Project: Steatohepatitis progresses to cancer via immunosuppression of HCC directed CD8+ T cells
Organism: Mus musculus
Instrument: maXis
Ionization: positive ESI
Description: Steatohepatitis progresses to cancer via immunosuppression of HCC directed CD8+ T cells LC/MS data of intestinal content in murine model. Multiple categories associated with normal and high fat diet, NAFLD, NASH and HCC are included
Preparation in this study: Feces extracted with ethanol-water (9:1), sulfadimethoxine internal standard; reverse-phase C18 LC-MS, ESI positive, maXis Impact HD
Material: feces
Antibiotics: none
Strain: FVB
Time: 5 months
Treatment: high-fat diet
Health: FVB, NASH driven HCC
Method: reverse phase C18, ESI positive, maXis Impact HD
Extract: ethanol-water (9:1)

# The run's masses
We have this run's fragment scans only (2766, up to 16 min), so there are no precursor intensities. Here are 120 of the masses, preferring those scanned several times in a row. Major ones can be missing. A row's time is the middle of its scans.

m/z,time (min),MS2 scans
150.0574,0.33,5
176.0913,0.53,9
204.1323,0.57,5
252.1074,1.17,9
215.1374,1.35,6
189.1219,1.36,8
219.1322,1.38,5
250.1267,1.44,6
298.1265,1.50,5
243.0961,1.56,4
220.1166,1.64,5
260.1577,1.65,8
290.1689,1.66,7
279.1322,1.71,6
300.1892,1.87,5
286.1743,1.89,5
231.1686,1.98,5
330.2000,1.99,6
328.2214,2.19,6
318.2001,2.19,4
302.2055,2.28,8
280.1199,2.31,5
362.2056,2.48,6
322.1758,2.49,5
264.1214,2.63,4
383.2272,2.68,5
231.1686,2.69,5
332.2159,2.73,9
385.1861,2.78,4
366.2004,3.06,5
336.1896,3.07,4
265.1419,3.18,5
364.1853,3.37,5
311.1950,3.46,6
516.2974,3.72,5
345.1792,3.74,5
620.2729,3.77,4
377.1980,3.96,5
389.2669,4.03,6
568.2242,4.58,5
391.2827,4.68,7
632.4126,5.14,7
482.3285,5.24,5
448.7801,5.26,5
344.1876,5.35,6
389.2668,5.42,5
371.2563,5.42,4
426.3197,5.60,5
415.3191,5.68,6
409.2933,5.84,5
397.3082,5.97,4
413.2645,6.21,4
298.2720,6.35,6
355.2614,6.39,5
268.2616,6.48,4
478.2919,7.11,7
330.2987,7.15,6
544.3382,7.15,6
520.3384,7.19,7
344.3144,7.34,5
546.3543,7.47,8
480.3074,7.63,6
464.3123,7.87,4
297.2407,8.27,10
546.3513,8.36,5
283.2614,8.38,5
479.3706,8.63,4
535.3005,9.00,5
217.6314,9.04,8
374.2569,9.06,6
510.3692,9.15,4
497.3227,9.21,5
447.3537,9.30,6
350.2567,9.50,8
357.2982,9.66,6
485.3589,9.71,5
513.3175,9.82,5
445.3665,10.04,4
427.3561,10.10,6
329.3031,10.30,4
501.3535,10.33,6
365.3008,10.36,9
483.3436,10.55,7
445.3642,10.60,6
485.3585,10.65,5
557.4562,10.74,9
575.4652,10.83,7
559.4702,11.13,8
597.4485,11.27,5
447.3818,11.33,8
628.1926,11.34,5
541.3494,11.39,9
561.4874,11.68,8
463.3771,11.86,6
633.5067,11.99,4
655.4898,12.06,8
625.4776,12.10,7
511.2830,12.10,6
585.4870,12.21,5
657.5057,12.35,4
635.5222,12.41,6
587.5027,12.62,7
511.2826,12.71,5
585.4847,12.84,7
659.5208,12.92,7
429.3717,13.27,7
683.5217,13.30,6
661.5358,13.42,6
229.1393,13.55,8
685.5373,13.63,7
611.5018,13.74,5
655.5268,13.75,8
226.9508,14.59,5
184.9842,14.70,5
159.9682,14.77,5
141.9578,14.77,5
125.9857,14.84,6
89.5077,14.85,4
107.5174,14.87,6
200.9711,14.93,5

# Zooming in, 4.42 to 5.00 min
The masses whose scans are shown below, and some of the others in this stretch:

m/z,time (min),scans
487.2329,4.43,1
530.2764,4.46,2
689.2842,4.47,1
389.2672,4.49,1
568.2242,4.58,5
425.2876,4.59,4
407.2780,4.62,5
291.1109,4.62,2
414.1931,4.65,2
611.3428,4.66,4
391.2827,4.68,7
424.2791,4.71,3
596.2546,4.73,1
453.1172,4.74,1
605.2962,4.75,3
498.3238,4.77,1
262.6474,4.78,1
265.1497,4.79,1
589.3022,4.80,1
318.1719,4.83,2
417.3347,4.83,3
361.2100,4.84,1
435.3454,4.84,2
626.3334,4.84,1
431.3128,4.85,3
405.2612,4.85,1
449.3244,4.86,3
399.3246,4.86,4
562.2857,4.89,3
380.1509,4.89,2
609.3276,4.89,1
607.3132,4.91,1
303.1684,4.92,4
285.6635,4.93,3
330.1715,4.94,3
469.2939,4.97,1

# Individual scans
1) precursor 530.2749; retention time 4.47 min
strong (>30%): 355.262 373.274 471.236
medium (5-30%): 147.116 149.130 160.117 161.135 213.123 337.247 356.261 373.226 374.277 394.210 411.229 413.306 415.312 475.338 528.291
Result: Ion formula probably C26H44NO8S+. This scan alone may not settle the call.
Peak assignments:
  147.116 C11H15+
  161.135 C9H21S+
  356.261 C20H38NO2S+
  471.236 C24H39O7S+

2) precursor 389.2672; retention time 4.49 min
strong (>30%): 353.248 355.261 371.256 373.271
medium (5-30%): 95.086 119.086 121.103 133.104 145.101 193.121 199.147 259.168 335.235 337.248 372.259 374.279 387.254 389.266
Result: Ion formula C24H37O4+; adduct and structure open.

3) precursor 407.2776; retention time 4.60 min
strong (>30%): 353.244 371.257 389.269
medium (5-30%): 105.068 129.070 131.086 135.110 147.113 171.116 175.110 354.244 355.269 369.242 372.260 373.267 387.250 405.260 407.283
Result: Likely formula C24H38O5 ([M+H]+, ion C24H39O5+). Class: Steroids and steroid derivatives.
Peak assignments:
  129.070 C10H9+
  131.086 C10H11+
  171.116 C13H15+
  175.110 C12H15O+
  353.244 C24H33O2+
  371.257 C24H35O3+
  389.269 C24H37O4+
Candidates for C24H38O5 [M+H]+, with the chance of each:
  3-Dehydrocholic acid, CC(CCC(=O)O)C1CCC2C3C(O)CC4CC(=O)CCC4(C)C3CC(O)C12C 23%
  other 77%

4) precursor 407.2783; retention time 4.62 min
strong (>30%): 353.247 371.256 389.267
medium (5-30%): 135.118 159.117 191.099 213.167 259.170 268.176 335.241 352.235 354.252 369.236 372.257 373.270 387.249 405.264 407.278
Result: Likely formula C24H38O5 ([M+H]+, ion C24H39O5+). Class: Steroids and steroid derivatives.
Peak assignments:
  159.117 C12H15+
  259.170 C17H23O2+
  353.247 C24H33O2+
  371.256 C24H35O3+
  389.267 C24H37O4+
  407.278 precursor
Candidates for C24H38O5 [M+H]+, with the chance of each:
  3-Dehydrocholic acid, CC(CCC(=O)O)C1CCC2C3C(O)CC4CC(=O)CCC4(C)C3CC(O)C12C 23%
  other 77%

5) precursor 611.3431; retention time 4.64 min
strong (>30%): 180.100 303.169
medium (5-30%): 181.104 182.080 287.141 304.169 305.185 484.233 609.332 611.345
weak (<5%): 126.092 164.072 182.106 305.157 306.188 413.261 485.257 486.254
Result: Likely formula C33H46N4O7 ([M+H]+, ion C33H47N4O7+). Class: Tetrapyrroles and derivatives.
Peak assignments:
  126.092 C7H12NO+
  180.100 C10H14NO2+
  182.080 C9H12NO3+
  287.141 C21H19O+
  303.169 C17H23N2O3+
  304.169 C21H22NO+
  305.185 C17H25N2O3+
  413.261 C21H37N2O6+
  611.345 precursor

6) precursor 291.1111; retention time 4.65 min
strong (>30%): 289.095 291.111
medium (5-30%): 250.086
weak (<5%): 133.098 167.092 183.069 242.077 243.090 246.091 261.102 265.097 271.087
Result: Ion formula probably C18H15N2O2+.

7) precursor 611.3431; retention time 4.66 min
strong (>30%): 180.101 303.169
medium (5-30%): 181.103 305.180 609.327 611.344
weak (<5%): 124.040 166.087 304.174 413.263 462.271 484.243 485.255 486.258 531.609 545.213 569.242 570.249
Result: Likely formula C33H46N4O7 ([M+H]+, ion C33H47N4O7+). Class: Tetrapyrroles and derivatives.
Peak assignments:
  180.101 C10H14NO2+
  303.169 C17H23N2O3+
  305.180 C12H25N4O5+
  611.344 precursor

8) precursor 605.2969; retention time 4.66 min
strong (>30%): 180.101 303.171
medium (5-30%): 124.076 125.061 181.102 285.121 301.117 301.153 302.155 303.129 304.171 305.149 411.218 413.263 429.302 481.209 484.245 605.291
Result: Likely formula C33H40N4O7 ([M+H]+, ion C33H41N4O7+). Class: Tetrapyrroles and derivatives.
Peak assignments:
  124.076 C7H10NO+
  180.101 C10H14NO2+
  285.121 C16H17N2O3+
  301.117 C16H17N2O4+
  301.153 C17H21N2O3+
  303.129 C11H19N4O6+
  304.171 C21H22NO+
  605.291 precursor

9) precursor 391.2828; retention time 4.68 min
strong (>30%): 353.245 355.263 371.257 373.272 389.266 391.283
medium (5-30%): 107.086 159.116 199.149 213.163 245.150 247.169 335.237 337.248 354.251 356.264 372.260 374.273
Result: Ion formula C24H39O4+; adduct and structure open.

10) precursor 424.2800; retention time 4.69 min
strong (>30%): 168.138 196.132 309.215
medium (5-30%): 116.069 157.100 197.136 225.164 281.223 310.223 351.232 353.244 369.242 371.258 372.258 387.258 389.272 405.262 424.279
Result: Likely formula C22H37N3O5 ([M+H]+, ion C22H38N3O5+).
Peak assignments:
  116.069 C5H10NO2+
  157.100 C12H13+
  168.138 C10H18NO+
  196.132 C11H18NO2+
  225.164 C17H21+
  309.215 C17H29N2O3+
  424.279 precursor

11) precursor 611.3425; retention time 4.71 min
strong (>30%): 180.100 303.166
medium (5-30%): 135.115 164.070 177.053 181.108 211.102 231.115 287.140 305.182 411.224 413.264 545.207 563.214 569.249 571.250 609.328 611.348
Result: Likely formula C33H46N4O7 ([M+H]+, ion C33H47N4O7+). This scan alone may not settle the call.
Peak assignments:
  135.115 C10H15+
  164.070 C9H10NO2+
  177.053 C10H9O3+
  180.100 C10H14NO2+
  211.102 C5H15N4O5+
  231.115 C18H15+
  611.348 precursor

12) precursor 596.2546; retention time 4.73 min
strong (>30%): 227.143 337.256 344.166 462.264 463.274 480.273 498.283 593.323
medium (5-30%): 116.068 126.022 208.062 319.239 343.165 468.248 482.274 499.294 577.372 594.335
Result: Ion formula probably C26H46NO10S2+. Class: Steroids and steroid derivatives.
Peak assignments:
  126.022 C2H8NO3S+
  208.062 C7H14NO4S+
  227.143 C16H19O+
  319.239 C24H31+
  463.274 C23H43O7S+
Candidates for C26H45NO10S2 [M+H]+, with the chance of each:
  3-Sulfocholyltaurine, CC(CCC(=O)NCCS(=O)(=O)O)C1CCC2C3C(O)CC4CC(OS(=O)(=O)O)CCC4(C)C3CC(O)C12C 21%
  CC(CCC(=O)NCCS(=O)(=O)O)C1CCC2C3C(OS(=O)(=O)O)CC4CC(O)CCC4(C)C3CC(O)C12C 5%
  CC(CCC(=O)NCCS(=O)(=O)O)C1CCC2C3C(OS(=O)(=O)O)C(O)C4CC(O)CCC4(C)C3CCC12C 4%
  other 70%

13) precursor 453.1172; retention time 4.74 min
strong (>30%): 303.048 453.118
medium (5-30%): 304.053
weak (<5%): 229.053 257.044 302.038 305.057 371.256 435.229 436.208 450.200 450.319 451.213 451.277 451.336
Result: Ranked ion formulas (unconfirmed): C24H21O9+ 0.51. If right, neutral C24H20O9, [M+H]+. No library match.

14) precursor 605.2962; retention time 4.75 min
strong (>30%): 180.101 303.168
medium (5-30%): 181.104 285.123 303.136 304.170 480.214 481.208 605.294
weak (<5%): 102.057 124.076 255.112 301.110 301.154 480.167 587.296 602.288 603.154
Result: Likely formula C33H40N4O7 ([M+H]+, ion C33H41N4O7+). Class: Tetrapyrroles and derivatives.
Peak assignments:
  124.076 C7H10NO+
  180.101 C10H14NO2+
  285.123 C16H17N2O3+
  303.136 C21H19O2+
  605.294 precursor

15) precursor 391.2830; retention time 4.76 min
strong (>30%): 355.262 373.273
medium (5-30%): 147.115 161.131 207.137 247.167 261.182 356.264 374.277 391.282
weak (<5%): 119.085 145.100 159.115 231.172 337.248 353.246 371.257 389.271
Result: Ion formula C24H39O4+; adduct and structure open. Class: Steroids and steroid derivatives.
Peak assignments:
  147.115 C11H15+
  159.115 C12H15+
  161.131 C12H17+
  207.137 C13H19O2+
  231.172 C16H23O+
  247.167 C16H23O2+
  261.182 C17H25O2+
  337.248 C24H33O+
  355.262 C24H35O2+
  373.273 C24H37O3+
  391.282 precursor
Candidates, with the chance of each:
  3beta-Hydroxy-11-oxo-5beta-cholan-24-oic Acid, CC(CCC(=O)O)C1CCC2C3CCC4CC(O)CCC4(C)C3C(=O)CC12C as [M+H]+ 6%
  cholic acid, CC(CCC(=O)O)C1CCC2C3C(O)CC4CC(O)CCC4(C)C3CC(O)C12C as [M+H-H2O]+ 4%
  3a,7k-chenodeoxy-cholic-acid, CC(CCC(=O)O)C1CCC2C3C(=O)CC4CC(O)CCC4(C)C3CCC12C as [M+H]+ 4%
  other 86%

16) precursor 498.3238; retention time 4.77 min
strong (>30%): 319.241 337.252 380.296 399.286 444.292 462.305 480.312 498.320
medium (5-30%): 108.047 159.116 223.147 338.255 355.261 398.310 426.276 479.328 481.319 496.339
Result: Tentatively CC(CCC(=O)NCCS(C)=O)C1CCC2C3C(O)CC4CC(O)CCC4(C)C3CC(O)C12C (C27H47NO5S, [M+H]+). Class: Steroids and steroid derivatives.
Peak assignments:
  108.047 C3H10NOS+
  159.116 C12H15+
  223.147 C17H19+
  319.241 C24H31+
  355.261 C24H35O2+
  398.310 C23H44NO2S+
  399.286 C26H39O3+
  444.292 C27H42NO2S+
  462.305 C27H44NO3S+
  480.312 C27H46NO4S+
  498.320 precursor
Candidates for C27H47NO5S [M+H]+, with the chance of each:
  CC(CCC(=O)NCCS(C)=O)C1CCC2C3C(O)CC4CC(O)CCC4(C)C3CC(O)C12C 65%
  CC(CCC(=O)NCCS(C)=O)C1CCC2C3C(O)C(O)C4CC(O)CCC4(C)C3CCC12C (in silico) 3%
  other 32%

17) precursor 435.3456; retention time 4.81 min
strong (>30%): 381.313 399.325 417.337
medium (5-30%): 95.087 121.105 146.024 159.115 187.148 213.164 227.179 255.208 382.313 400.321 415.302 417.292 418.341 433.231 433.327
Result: Ion formula C27H47O4+; adduct and structure open. This scan alone may not settle the call.
Peak assignments:
  159.115 C12H15+
  187.148 C14H19+
  213.164 C16H21+
  227.179 C17H23+
  381.313 C27H41O+
  399.325 C27H43O2+
  417.337 C27H45O3+

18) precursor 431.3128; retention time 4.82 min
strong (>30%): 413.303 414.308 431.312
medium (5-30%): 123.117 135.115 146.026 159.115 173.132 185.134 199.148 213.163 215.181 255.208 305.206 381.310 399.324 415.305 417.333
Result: Ion formula probably C27H43O4+. This scan alone may not settle the call.
Peak assignments:
  123.117 C9H15+
  135.115 C10H15+
  159.115 C12H15+
  173.132 C13H17+
  199.148 C15H19+
  213.163 C16H21+
  255.208 C19H27+
  413.303 C27H41O3+
  431.312 precursor

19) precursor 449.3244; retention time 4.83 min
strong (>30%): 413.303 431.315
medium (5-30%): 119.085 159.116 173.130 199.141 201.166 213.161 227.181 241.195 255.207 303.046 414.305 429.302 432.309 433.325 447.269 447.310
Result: Likely formula C27H44O5 ([M+H]+, ion C27H45O5+).
Peak assignments:
  119.085 C9H11+
  159.116 C12H15+
  173.130 C13H17+
  213.161 C16H21+
  241.195 C18H25+
  255.207 C19H27+
  413.303 C27H41O3+
  431.315 C27H43O4+

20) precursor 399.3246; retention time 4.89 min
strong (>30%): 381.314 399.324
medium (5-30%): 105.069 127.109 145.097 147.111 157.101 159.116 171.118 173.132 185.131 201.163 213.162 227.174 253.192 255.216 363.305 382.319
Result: Ion formula C27H43O2+; adduct and structure open. Class: Steroids and steroid derivatives.
Peak assignments:
  105.069 C8H9+
  157.101 C12H13+
  159.116 C12H15+
  173.132 C13H17+
  185.131 C14H17+
  201.163 C15H21+
  213.162 C16H21+
  253.192 C19H25+
  363.305 C27H39+
  381.314 C27H41O+
  399.324 precursor

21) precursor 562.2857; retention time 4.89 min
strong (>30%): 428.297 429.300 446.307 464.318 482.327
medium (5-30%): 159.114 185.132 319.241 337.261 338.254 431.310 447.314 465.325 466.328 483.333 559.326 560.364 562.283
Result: Ion formula probably C27H48NO7S2+.
Peak assignments:
  185.132 C14H17+
  338.254 C16H36NO6+
  447.314 C24H47O5S+
  464.318 C27H46NO3S+
  482.327 C27H48NO4S+
  483.333 C27H47O7+
  562.283 precursor

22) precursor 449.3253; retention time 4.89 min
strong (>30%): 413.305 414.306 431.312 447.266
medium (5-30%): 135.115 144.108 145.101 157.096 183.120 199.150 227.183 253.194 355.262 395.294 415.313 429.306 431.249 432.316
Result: Ion formula probably C27H45O5+.

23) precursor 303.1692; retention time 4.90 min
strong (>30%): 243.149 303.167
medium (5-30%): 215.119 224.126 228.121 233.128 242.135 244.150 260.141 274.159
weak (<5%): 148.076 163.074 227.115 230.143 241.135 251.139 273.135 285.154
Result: Ion formula probably C17H23N2O3+.
Peak assignments:
  148.076 C9H10NO+
  163.074 C10H11O2+
  224.126 C12H18NO3+
  227.115 C14H15N2O+
  233.128 C13H17N2O2+
  243.149 C15H19N2O+
  251.139 C13H19N2O3+
  303.167 precursor

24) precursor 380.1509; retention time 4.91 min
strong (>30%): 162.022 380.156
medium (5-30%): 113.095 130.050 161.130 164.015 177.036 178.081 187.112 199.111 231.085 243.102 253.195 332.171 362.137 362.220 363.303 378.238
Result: Mass differences fit H2O to 362.137. Ranked ion formulas (unconfirmed): C19H26NO5S+ 0.45. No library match.

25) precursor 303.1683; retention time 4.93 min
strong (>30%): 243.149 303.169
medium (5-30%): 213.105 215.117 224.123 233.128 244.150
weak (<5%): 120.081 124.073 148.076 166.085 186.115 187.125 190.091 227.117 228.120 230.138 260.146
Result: Likely formula C17H22N2O3 ([M+H]+, ion C17H23N2O3+).
Peak assignments:
  120.081 C8H10N+
  148.076 C9H10NO+
  166.085 C9H12NO2+
  215.117 C13H15N2O+
  227.117 C14H15N2O+
  233.128 C13H17N2O2+
  243.149 C15H19N2O+
  303.169 precursor
Candidates for C17H22N2O3 [M+H]+, with the chance of each:
  CCC1=C(C)C(=O)NC1=Cc1[nH]c(C)c(CCC(=O)O)c1C 15%
  CCC1=C(CC)C(=Cc2[nH]cc(CCC(=O)O)c2C)NC1=O 5%
  CCC1=C(C)C(=O)NC1=Cc1cc(C)c(CCCC(=O)O)[nH]1 3%
  other 77%

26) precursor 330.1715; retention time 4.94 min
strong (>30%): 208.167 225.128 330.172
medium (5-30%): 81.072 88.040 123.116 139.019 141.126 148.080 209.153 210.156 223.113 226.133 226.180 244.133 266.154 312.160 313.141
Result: Likely formula C16H27NO4S ([M+H]+, ion C16H28NO4S+). Class: Carboxylic acids and derivatives.
Peak assignments:
  88.040 C3H6NO2+
  123.116 C9H15+
  141.126 C9H17O+
  208.167 C13H22NO+
  209.153 C13H21O2+
  223.113 C13H19OS+
  226.180 C13H24NO2+
  244.133 C15H18NO2+
  266.154 C15H24NOS+
  312.160 C16H26NO3S+
  330.172 precursor

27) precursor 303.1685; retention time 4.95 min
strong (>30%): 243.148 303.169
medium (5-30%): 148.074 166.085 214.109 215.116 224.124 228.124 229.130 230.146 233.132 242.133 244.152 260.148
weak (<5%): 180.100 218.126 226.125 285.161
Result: Likely formula C17H22N2O3 ([M+H]+, ion C17H23N2O3+).
Peak assignments:
  148.074 C9H10NO+
  166.085 C9H12NO2+
  180.100 C10H14NO2+
  215.116 C13H15N2O+
  243.148 C15H19N2O+
  303.169 precursor
Candidates for C17H22N2O3 [M+H]+, with the chance of each:
  CCC1=C(C)C(=O)NC1=Cc1[nH]c(C)c(CCC(=O)O)c1C 15%
  CCC1=C(CC)C(=Cc2[nH]cc(CCC(=O)O)c2C)NC1=O 5%
  CCC1=C(C)C(=O)NC1=Cc1cc(C)c(CCCC(=O)O)[nH]1 3%
  other 77%

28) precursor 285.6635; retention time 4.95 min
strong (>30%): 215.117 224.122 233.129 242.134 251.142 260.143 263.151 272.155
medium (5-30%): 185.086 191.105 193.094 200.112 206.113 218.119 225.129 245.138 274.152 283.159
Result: No confident formula. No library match.

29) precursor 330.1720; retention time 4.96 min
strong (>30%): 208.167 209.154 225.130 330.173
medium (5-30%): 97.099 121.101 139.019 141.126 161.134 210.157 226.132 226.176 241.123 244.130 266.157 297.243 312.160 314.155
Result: Likely formula C16H27NO4S ([M+H]+, ion C16H28NO4S+). Class: Carboxylic acids and derivatives.
Peak assignments:
  121.101 C9H13+
  139.019 C7H7OS+
  141.126 C9H17O+
  161.134 C9H21S+
  208.167 C13H22NO+
  209.154 C13H21O2+
  225.130 C13H21OS+
  241.123 C13H21O2S+
  244.130 C15H18NO2+
  266.157 C15H24NOS+
  312.160 C16H26NO3S+
  330.173 precursor

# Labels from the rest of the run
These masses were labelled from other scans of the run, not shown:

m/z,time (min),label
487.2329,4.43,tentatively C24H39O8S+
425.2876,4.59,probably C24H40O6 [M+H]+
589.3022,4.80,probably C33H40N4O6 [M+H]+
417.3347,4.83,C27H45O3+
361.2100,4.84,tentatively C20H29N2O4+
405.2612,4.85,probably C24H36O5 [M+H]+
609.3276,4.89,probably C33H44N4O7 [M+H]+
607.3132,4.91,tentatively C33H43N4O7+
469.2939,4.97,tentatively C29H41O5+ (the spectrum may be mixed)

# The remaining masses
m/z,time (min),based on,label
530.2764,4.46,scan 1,tentatively C26H44NO8S+
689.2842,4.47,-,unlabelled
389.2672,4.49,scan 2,probably C24H37O4+
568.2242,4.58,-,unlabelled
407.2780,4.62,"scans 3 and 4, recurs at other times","probably C24H38O5 [M+H]+ (perhaps background, or a peak's tail)"
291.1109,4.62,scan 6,tentatively C18H15N2O2+
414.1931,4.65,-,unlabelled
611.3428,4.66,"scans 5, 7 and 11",probably C33H46N4O7 [M+H]+
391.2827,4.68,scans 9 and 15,probably C24H39O4+
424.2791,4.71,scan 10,probably C22H37N3O5 [M+H]+
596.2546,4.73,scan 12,tentatively C26H46NO10S2+
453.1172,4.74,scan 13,unlabelled
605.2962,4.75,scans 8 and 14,probably C33H40N4O7 [M+H]+
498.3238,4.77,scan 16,"tentatively CC(CCC(=O)NCCS(C)=O)C1CCC2C3C(O)CC4CC(O)CCC4(C)C3CC(O)C12C, C27H47NO5S [M+H]+"
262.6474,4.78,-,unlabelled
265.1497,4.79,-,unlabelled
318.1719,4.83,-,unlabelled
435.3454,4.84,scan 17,probably C27H47O4+
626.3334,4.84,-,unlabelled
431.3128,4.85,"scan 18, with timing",probably [M+H-H2O]+ of the molecule that gives 449.3244 (C27H44O5)
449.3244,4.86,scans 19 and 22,probably C27H44O5 [M+H]+
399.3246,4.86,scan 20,C27H43O2+
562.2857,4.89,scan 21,tentatively C27H48NO7S2+
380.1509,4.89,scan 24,unlabelled
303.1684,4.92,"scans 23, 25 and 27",probably C17H22N2O3 [M+H]+
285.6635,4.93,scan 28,unlabelled
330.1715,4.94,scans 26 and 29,probably C16H27NO4S [M+H]+

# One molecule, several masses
- At 4.86 min, 2 masses probably come from one molecule, C27H44O5: 449.3244 [M+H]+ and 431.3128 [M+H-H2O]+.